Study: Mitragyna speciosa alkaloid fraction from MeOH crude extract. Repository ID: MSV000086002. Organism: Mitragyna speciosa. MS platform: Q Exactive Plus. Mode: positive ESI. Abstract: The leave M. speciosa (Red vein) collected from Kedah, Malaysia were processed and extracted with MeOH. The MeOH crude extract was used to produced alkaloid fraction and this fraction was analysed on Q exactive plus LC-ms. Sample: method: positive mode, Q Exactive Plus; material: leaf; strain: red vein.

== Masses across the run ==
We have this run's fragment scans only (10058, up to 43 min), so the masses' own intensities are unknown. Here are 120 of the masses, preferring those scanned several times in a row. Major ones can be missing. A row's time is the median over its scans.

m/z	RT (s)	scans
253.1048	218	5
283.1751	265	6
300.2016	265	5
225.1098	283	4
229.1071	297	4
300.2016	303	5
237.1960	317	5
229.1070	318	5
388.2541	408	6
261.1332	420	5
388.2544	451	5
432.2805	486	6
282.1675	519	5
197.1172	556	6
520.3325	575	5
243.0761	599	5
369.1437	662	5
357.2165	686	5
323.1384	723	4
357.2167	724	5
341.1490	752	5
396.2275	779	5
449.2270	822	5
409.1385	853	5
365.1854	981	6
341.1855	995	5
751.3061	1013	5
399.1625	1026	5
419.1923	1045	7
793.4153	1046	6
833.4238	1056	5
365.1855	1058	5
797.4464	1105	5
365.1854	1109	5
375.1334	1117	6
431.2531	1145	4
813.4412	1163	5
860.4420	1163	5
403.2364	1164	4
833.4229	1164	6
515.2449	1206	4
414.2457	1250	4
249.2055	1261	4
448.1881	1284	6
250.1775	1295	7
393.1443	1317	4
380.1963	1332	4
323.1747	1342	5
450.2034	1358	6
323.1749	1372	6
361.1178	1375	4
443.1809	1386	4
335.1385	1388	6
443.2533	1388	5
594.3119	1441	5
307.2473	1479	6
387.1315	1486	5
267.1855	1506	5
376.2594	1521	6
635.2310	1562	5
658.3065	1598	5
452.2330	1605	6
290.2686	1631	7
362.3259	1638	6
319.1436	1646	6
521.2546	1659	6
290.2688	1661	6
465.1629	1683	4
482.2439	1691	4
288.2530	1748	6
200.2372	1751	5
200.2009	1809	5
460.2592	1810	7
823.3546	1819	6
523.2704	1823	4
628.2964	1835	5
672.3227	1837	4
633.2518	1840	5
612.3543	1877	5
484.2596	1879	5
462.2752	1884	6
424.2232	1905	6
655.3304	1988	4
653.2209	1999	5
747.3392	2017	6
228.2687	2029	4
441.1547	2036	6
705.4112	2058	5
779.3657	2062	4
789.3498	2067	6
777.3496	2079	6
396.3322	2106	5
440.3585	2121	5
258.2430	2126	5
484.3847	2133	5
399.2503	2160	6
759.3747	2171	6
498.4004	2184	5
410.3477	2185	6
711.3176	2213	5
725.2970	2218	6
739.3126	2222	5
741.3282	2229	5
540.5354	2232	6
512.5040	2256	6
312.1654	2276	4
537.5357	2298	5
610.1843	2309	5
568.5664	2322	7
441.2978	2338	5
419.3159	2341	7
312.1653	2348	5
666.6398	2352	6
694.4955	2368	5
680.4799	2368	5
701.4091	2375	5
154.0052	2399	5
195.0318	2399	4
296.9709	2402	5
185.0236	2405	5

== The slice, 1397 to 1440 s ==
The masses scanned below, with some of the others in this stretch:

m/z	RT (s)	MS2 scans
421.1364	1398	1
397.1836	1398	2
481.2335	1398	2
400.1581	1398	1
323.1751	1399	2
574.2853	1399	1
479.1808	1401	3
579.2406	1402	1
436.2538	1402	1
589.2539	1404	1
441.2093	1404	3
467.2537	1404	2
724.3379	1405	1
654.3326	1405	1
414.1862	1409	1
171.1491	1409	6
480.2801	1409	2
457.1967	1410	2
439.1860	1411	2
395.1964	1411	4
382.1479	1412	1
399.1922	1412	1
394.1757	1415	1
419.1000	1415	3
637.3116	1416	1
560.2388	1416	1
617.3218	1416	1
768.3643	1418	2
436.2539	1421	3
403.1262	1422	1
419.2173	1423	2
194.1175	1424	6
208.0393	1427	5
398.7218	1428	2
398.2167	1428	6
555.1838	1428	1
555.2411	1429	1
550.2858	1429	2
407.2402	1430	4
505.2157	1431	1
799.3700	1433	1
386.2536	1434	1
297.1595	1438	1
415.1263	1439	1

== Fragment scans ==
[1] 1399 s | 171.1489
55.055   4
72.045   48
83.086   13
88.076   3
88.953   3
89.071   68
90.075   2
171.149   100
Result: Likely formula C9H18N2O ([M+H]+, ion C9H19N2O+). Estimated probability 0.89.
Peaks: 55.055 C4H7+; 72.045 C3H6NO+ (C6H13N lost); 83.086 C6H11+ (C3H8N2O lost); 89.071 C3H9N2O+ (C6H10 lost); 171.149 C9H19N2O+ precursor
Possible structures for C9H18N2O [M+H]+ (probability): 3-Cyclohexyl-1,1-dimethylurea, CN(C)C(=O)NC1CCCCC1 (14%); not listed (86%)

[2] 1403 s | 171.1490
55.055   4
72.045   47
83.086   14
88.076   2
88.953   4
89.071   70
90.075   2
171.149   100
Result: Likely formula C9H18N2O ([M+H]+, ion C9H19N2O+). Estimated probability 0.90.
Peaks: 55.055 C4H7+; 72.045 C3H6NO+ (C6H13N lost); 83.086 C6H11+ (C3H8N2O lost); 89.071 C3H9N2O+ (C6H10 lost); 171.149 C9H19N2O+ precursor
Possible structures for C9H18N2O [M+H]+ (probability): 3-Cyclohexyl-1,1-dimethylurea, CN(C)C(=O)NC1CCCCC1 (14%); not listed (86%)

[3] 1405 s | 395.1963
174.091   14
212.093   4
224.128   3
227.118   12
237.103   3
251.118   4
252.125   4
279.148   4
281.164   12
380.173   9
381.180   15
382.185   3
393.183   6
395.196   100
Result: Likely formula C23H26N2O4 ([M+H]+, ion C23H27N2O4+). Estimated probability 0.87.
Peaks: 174.091 C11H12NO+; 212.093 C10H14NO4+; 224.128 C12H18NO3+; 227.118 C14H15N2O+; 237.103 C15H13N2O+; 251.118 C16H15N2O+; 252.125 C16H16N2O+•; 279.148 C18H19N2O+; 281.164 C18H21N2O+; 380.173 C22H24N2O4+•; 381.180 C22H25N2O4+ (CH2 lost); 395.196 C23H27N2O4+ precursor

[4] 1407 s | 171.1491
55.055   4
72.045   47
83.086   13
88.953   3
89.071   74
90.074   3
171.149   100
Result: Likely formula C9H18N2O ([M+H]+, ion C9H19N2O+). Estimated probability 0.89.
Peaks: 55.055 C4H7+; 72.045 C3H6NO+ (C6H13N lost); 83.086 C6H11+ (C3H8N2O lost); 89.071 C3H9N2O+ (C6H10 lost); 171.149 C9H19N2O+ precursor
Possible structures for C9H18N2O [M+H]+ (probability): 3-Cyclohexyl-1,1-dimethylurea, CN(C)C(=O)NC1CCCCC1 (14%); not listed (86%)

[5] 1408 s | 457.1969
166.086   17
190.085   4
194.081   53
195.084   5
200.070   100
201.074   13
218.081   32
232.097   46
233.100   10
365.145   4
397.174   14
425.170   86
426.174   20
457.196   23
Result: Likely formula C24H28N2O7 ([M+H]+, ion C24H29N2O7+). Estimated probability 0.86.
Peaks: 166.086 C9H12NO2+; 194.081 C10H12NO3+; 200.070 C12H10NO2+; 218.081 C12H12NO3+; 232.097 C13H14NO3+; 397.174 C22H25N2O5+ (C2H4O2 lost); 425.170 C23H25N2O6+ (CH4O lost); 457.196 C24H29N2O7+ precursor

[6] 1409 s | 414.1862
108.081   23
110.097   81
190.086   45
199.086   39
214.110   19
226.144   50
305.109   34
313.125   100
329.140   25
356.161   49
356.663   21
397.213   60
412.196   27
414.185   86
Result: Fragments with one fitting formula: 110.097 C7H12N+, 108.081 C7H10N+.

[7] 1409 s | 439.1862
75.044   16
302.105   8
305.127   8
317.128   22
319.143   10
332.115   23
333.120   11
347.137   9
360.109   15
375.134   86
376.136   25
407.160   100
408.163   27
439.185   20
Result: Likely formula C24H26N2O6 ([M+H]+, ion C24H27N2O6+). Estimated probability 0.85.
Peaks: 75.044 C3H7O2+; 305.127 C19H17N2O2+; 317.128 C20H17N2O2+; 319.143 C20H19N2O2+; 360.109 C21H16N2O4+•; 375.134 C22H19N2O4+; 407.160 C23H23N2O5+ (CH4O lost); 439.185 C24H27N2O6+ precursor

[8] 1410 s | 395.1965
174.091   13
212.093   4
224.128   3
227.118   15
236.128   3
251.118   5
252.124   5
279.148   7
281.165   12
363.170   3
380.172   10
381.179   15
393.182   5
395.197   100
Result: Likely formula C23H26N2O4 ([M+H]+, ion C23H27N2O4+). Estimated probability 0.87.
Peaks: 174.091 C11H12NO+; 212.093 C13H12N2O+•; 224.128 C12H18NO3+; 227.118 C14H15N2O+; 236.128 C13H18NO3+; 251.118 C16H15N2O+; 252.124 C13H18NO4+; 279.148 C18H19N2O+; 281.165 C18H21N2O+; 363.170 C22H23N2O3+ (CH4O lost); 380.172 C22H24N2O4+•; 381.179 C22H25N2O4+ (CH2 lost); 395.197 C23H27N2O4+ precursor

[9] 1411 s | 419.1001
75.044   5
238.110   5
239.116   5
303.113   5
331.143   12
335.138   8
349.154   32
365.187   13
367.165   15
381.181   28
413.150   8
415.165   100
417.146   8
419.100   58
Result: Ion formula C21H20KN2O5+; adduct and structure open. This ion alone may not settle the call. Some main peaks are unassigned, so the spectrum may be mixed.

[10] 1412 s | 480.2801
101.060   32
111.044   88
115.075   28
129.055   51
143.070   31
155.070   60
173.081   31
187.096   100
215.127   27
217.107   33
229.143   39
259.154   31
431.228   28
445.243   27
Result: Likely formula C22H38O10 ([M+NH4]+, ion C22H42NO10+). Estimated probability 0.99.
Peaks: 101.060 C5H9O2+; 111.044 C6H7O2+; 115.075 C6H11O2+; 129.055 C6H9O3+; 143.070 C7H11O3+; 155.070 C8H11O3+; 173.081 C8H13O4+; 187.096 C9H15O4+; 215.127 C11H19O4+; 217.107 C10H17O5+; 229.143 C12H21O4+; 259.154 C13H23O5+; 431.228 C21H35O9+; 445.243 C22H37O9+ (H2O + NH3 lost)

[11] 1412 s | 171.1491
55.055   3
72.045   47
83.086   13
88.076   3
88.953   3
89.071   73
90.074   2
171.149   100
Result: Likely formula C9H18N2O ([M+H]+, ion C9H19N2O+). Estimated probability 0.89.
Peaks: 55.055 C4H7+; 72.045 C3H6NO+ (C6H13N lost); 83.086 C6H11+ (C3H8N2O lost); 89.071 C3H9N2O+ (C6H10 lost); 171.149 C9H19N2O+ precursor
Possible structures for C9H18N2O [M+H]+ (probability): 3-Cyclohexyl-1,1-dimethylurea, CN(C)C(=O)NC1CCCCC1 (14%); not listed (86%)

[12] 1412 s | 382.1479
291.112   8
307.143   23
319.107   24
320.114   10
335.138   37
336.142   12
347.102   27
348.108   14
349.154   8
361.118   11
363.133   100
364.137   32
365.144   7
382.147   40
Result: Likely formula C21H20N2O5 ([M+H]+, ion C21H21N2O5+). What was isolated is the M+1 isotope of that ion. Estimated probability 0.83.

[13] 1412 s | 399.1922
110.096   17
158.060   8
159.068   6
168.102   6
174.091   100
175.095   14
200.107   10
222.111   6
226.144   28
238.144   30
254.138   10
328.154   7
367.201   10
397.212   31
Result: Likely formula C22H26N2O5 ([M+H]+, ion C22H27N2O5+). Estimated probability 0.86.
Peaks: 110.096 C7H12N+; 158.060 C10H8NO+; 168.102 C9H14NO2+; 174.091 C11H12NO+; 200.107 C13H14NO+; 226.144 C12H20NO3+; 238.144 C13H20NO3+; 254.138 C13H20NO4+; 328.154 C19H22NO4+ (C3H5NO lost)

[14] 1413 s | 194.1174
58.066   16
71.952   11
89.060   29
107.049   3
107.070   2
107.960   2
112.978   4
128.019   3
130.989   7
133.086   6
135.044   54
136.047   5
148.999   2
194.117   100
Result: Tentative composition C11H16NO2+. The call may need more than this one scan. Estimated probability 0.82.
Peaks: 58.066 C3H8N+; 107.049 C7H7O+ (C4H9NO lost); 135.044 C8H7O2+ (C3H9N lost); 194.117 C11H16NO2+ precursor
Possible structures (probability): (4-carboxyphenyl)methyl-trimethylazanium, C[N+](C)(C)Cc1ccc(C(=O)O)cc1 as [M]+ (18%); (3-carboxyphenyl)methyl-trimethylazanium, C[N+](C)(C)Cc1cccc(C(=O)O)c1 as [M]+ (13%); 1,3-Benzodioxolylbutanamine, CCC(N)Cc1ccc2c(c1)OCO2 as [M+H]+ (4%); not listed (65%)

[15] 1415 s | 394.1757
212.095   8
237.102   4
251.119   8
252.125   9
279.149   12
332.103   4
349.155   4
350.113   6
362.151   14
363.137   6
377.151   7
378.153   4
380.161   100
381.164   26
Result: Tentative composition C22H24N3O4+. Estimated probability 0.54.
Peaks: 251.119 C16H15N2O+; 279.149 C18H19N2O+; 332.103 C19H14N3O3+; 350.113 C19H16N3O4+ (C3H8 lost); 362.151 C21H20N3O3+ (CH4O lost); 377.151 C22H21N2O4+ (NH3 lost); 380.161 C21H22N3O4+ (CH2 lost)

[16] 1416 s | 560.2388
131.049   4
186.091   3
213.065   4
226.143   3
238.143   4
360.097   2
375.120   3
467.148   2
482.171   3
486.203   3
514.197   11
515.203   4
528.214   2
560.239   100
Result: Neutral losses: CH4O to 528.214, C2H6O to 514.197.

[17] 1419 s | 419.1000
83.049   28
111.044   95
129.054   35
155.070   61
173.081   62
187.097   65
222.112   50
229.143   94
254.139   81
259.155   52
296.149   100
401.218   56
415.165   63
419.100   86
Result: Likely formula C21H20N2O5 ([M+K]+, ion C21H20KN2O5+). This ion alone may not settle the call. Estimated probability 0.86.
Peaks: 83.049 C5H7O+; 111.044 C6H7O2+; 129.054 C6H9O3+; 155.070 C8H11O3+; 173.081 C8H13O4+; 187.097 C9H15O4+; 222.112 C12H16NO3+; 419.100 C21H20KN2O5+ precursor

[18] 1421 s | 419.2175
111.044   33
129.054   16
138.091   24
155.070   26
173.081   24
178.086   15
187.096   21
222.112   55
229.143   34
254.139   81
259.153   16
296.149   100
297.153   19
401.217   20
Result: Likely formula C22H30N2O6 ([M+H]+, ion C22H31N2O6+). Estimated probability 0.82.
Peaks: 111.044 C6H7O2+; 129.054 C6H9O3+; 138.091 C8H12NO+; 155.070 C8H11O3+; 173.081 C8H13O4+; 178.086 C10H12NO2+; 187.096 C9H15O4+; 222.112 C12H16NO3+; 229.143 C12H21O4+; 254.139 C13H20NO4+; 259.153 C13H23O5+; 296.149 C15H22NO5+

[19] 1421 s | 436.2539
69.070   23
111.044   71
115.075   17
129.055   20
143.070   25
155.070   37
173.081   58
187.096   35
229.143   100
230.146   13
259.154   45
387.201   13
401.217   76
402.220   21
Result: Likely formula C20H34O9 ([M+NH4]+, ion C20H38NO9+). Estimated probability 0.98.
Peaks: 69.070 C5H9+; 111.044 C6H7O2+; 115.075 C6H11O2+; 129.055 C6H9O3+; 143.070 C7H11O3+; 155.070 C8H11O3+; 173.081 C8H13O4+; 187.096 C9H15O4+; 229.143 C12H21O4+; 259.154 C13H23O5+; 387.201 C19H31O8+; 401.217 C20H33O8+ (H2O + NH3 lost)

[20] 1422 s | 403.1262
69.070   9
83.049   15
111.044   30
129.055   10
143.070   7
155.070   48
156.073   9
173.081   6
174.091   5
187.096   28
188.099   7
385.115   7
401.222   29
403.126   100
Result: Likely formula C21H20N2O5 ([M+Na]+, ion C21H20N2NaO5+). This ion alone may not settle the call. Estimated probability 0.88.
Peaks: 69.070 C5H9+; 83.049 C5H7O+; 111.044 C6H7O2+; 129.055 C6H9O3+; 143.070 C7H11O3+; 155.070 C8H11O3+; 173.081 C8H13O4+; 174.091 C11H12NO+; 187.096 C9H15O4+; 385.115 C21H18N2NaO4+ (H2O lost); 403.126 C21H20N2NaO5+ precursor

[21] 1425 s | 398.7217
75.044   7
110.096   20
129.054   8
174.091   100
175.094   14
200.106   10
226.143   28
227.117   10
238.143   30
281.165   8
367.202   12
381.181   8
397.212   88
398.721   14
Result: Fragments with one fitting formula: 110.096 C7H12N+, 75.044 C3H7O2+.

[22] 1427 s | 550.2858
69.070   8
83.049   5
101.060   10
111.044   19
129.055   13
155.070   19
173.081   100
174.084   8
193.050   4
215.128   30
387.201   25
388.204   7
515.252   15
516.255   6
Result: Likely formula C25H40O12 ([M+NH4]+, ion C25H44NO12+). Estimated probability 0.99. Class: Carboxylic acids and derivatives.
Peaks: 69.070 C5H9+; 83.049 C5H7O+; 101.060 C5H9O2+; 111.044 C6H7O2+; 129.055 C6H9O3+; 155.070 C8H11O3+; 173.081 C8H13O4+; 193.050 C10H9O4+; 215.128 C11H19O4+; 387.201 C19H31O8+; 515.252 C25H39O11+ (H2O + NH3 lost)

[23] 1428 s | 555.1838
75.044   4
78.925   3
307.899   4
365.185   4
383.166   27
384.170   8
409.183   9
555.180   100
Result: Fragments with one fitting formula: 75.044 C3H7O2+. Candidate ion formulas, none certain: C24H31N2O13+, score 0.13.

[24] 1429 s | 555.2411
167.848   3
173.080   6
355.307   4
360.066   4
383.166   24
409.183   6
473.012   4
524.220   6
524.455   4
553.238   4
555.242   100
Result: Elutes with scan 22, and the two masses fit one molecule, C25H40O12, as [M+NH4]+ there and [M+Na]+ here. The ion is then C25H40NaO12+.
Peaks: 173.080 C8H13O4+; 360.066 C12H17NaO11+•; 383.166 C17H28NaO8+; 409.183 C19H30NaO8+

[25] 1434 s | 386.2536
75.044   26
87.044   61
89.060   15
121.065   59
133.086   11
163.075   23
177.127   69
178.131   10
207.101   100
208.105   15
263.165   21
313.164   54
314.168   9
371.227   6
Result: Likely Cc1cc(CCC(=O)OCCOCCOCCO)cc(C(C)(C)C)c1O (C20H32O6, [M+NH4]+). Estimated probability 0.78. Class: Benzene and substituted derivatives.
Peaks: 75.044 C3H7O2+; 87.044 C4H7O2+; 89.060 C4H9O2+ from *CCOCCO; 121.065 C8H9O+; 133.086 C6H13O3+ from *CCOCCOCCO; 163.075 C10H11O2+; 177.127 C12H17O+ from *Cc1cc(C)c(O)c(C(C)(C)C)c1; 207.101 C12H15O3+; 313.164 C16H25O6+ from *c1cc(CCC(=O)OCCOCCOCCO)cc(C)c1O
Possible structures for C20H32O6 [M+NH4]+ (probability): Cc1cc(CCC(=O)OCCOCCOCCO)cc(C(C)(C)C)c1O (78%); not listed (22%)

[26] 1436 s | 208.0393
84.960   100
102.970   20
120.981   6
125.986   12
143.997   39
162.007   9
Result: Reads as calcium adduct ion (CaC7H10N3O2+). Estimated probability 0.80.

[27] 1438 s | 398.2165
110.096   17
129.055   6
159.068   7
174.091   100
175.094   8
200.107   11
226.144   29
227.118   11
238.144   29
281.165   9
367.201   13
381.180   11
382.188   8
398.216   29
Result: Likely formula C23H28N2O4 ([M+H]+, ion C23H29N2O4+). What was isolated is the M+1 isotope of that ion. Estimated probability 0.72.

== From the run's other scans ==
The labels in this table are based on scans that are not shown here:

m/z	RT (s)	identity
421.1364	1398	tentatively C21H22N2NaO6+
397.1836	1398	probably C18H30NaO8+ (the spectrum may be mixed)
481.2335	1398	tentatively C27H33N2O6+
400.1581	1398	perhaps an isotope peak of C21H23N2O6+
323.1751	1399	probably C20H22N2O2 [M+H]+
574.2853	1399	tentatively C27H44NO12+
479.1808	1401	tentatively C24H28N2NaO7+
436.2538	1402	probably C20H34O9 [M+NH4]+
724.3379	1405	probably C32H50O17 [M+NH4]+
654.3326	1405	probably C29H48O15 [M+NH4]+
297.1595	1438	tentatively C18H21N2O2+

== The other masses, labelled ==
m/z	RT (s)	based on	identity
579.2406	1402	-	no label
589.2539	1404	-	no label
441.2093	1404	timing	probably [M+Na]+ of the molecule that gives 436.2538 (C20H34O9)
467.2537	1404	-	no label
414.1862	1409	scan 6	no label
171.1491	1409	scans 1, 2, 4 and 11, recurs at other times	probably C9H18N2O [M+H]+ (perhaps background, or a peak's tail)
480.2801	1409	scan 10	probably C22H38O10 [M+NH4]+
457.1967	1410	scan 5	probably C24H28N2O7 [M+H]+
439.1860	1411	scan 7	probably C24H26N2O6 [M+H]+
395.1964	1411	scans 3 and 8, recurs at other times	probably C23H26N2O4 [M+H]+ (perhaps background, or a peak's tail)
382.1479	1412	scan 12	perhaps an isotope peak of C21H21N2O5+
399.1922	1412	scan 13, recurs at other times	probably C22H26N2O5 [M+H]+ (perhaps background, or a peak's tail)
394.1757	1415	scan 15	tentatively C22H24N3O4+
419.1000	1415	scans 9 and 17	probably C21H20N2O5 [M+K]+
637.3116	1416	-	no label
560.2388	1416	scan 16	no label
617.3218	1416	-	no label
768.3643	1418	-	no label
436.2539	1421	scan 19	probably C20H34O9 [M+NH4]+
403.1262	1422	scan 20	probably C21H20N2O5 [M+Na]+
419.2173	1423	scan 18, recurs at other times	probably C22H30N2O6 [M+H]+ (perhaps background, or a peak's tail)
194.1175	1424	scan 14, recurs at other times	tentatively C11H16NO2+ (perhaps background, or a peak's tail)
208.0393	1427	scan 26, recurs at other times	probably a calcium adduct ion (perhaps background, or a peak's tail)
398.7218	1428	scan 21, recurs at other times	no label (perhaps background, or a peak's tail)
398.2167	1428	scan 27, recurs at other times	perhaps an isotope peak of C23H29N2O4+ (perhaps background, or a peak's tail)
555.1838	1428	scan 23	no label
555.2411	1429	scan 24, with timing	probably [M+Na]+ of the molecule that gives 550.2858 (C25H40O12), in a PEG-type series, so probably a contaminant
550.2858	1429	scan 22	probably C25H40O12 [M+NH4]+, in a PEG-type series, so probably a contaminant
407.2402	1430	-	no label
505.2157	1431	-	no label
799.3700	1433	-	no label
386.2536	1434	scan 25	likely Cc1cc(CCC(=O)OCCOCCOCCO)cc(C(C)(C)C)c1O, C20H32O6 [M+NH4]+, usually a lab contaminant
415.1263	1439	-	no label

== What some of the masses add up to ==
- At 1402 s, 2 masses probably come from one molecule, C20H34O9: 436.2538 [M+NH4]+ and 441.2093 [M+Na]+.
- At 1429 s, 2 masses probably come from one molecule, C25H40O12, in a PEG-type series, so probably a contaminant: 550.2858 [M+NH4]+ and 555.2411 [M+Na]+.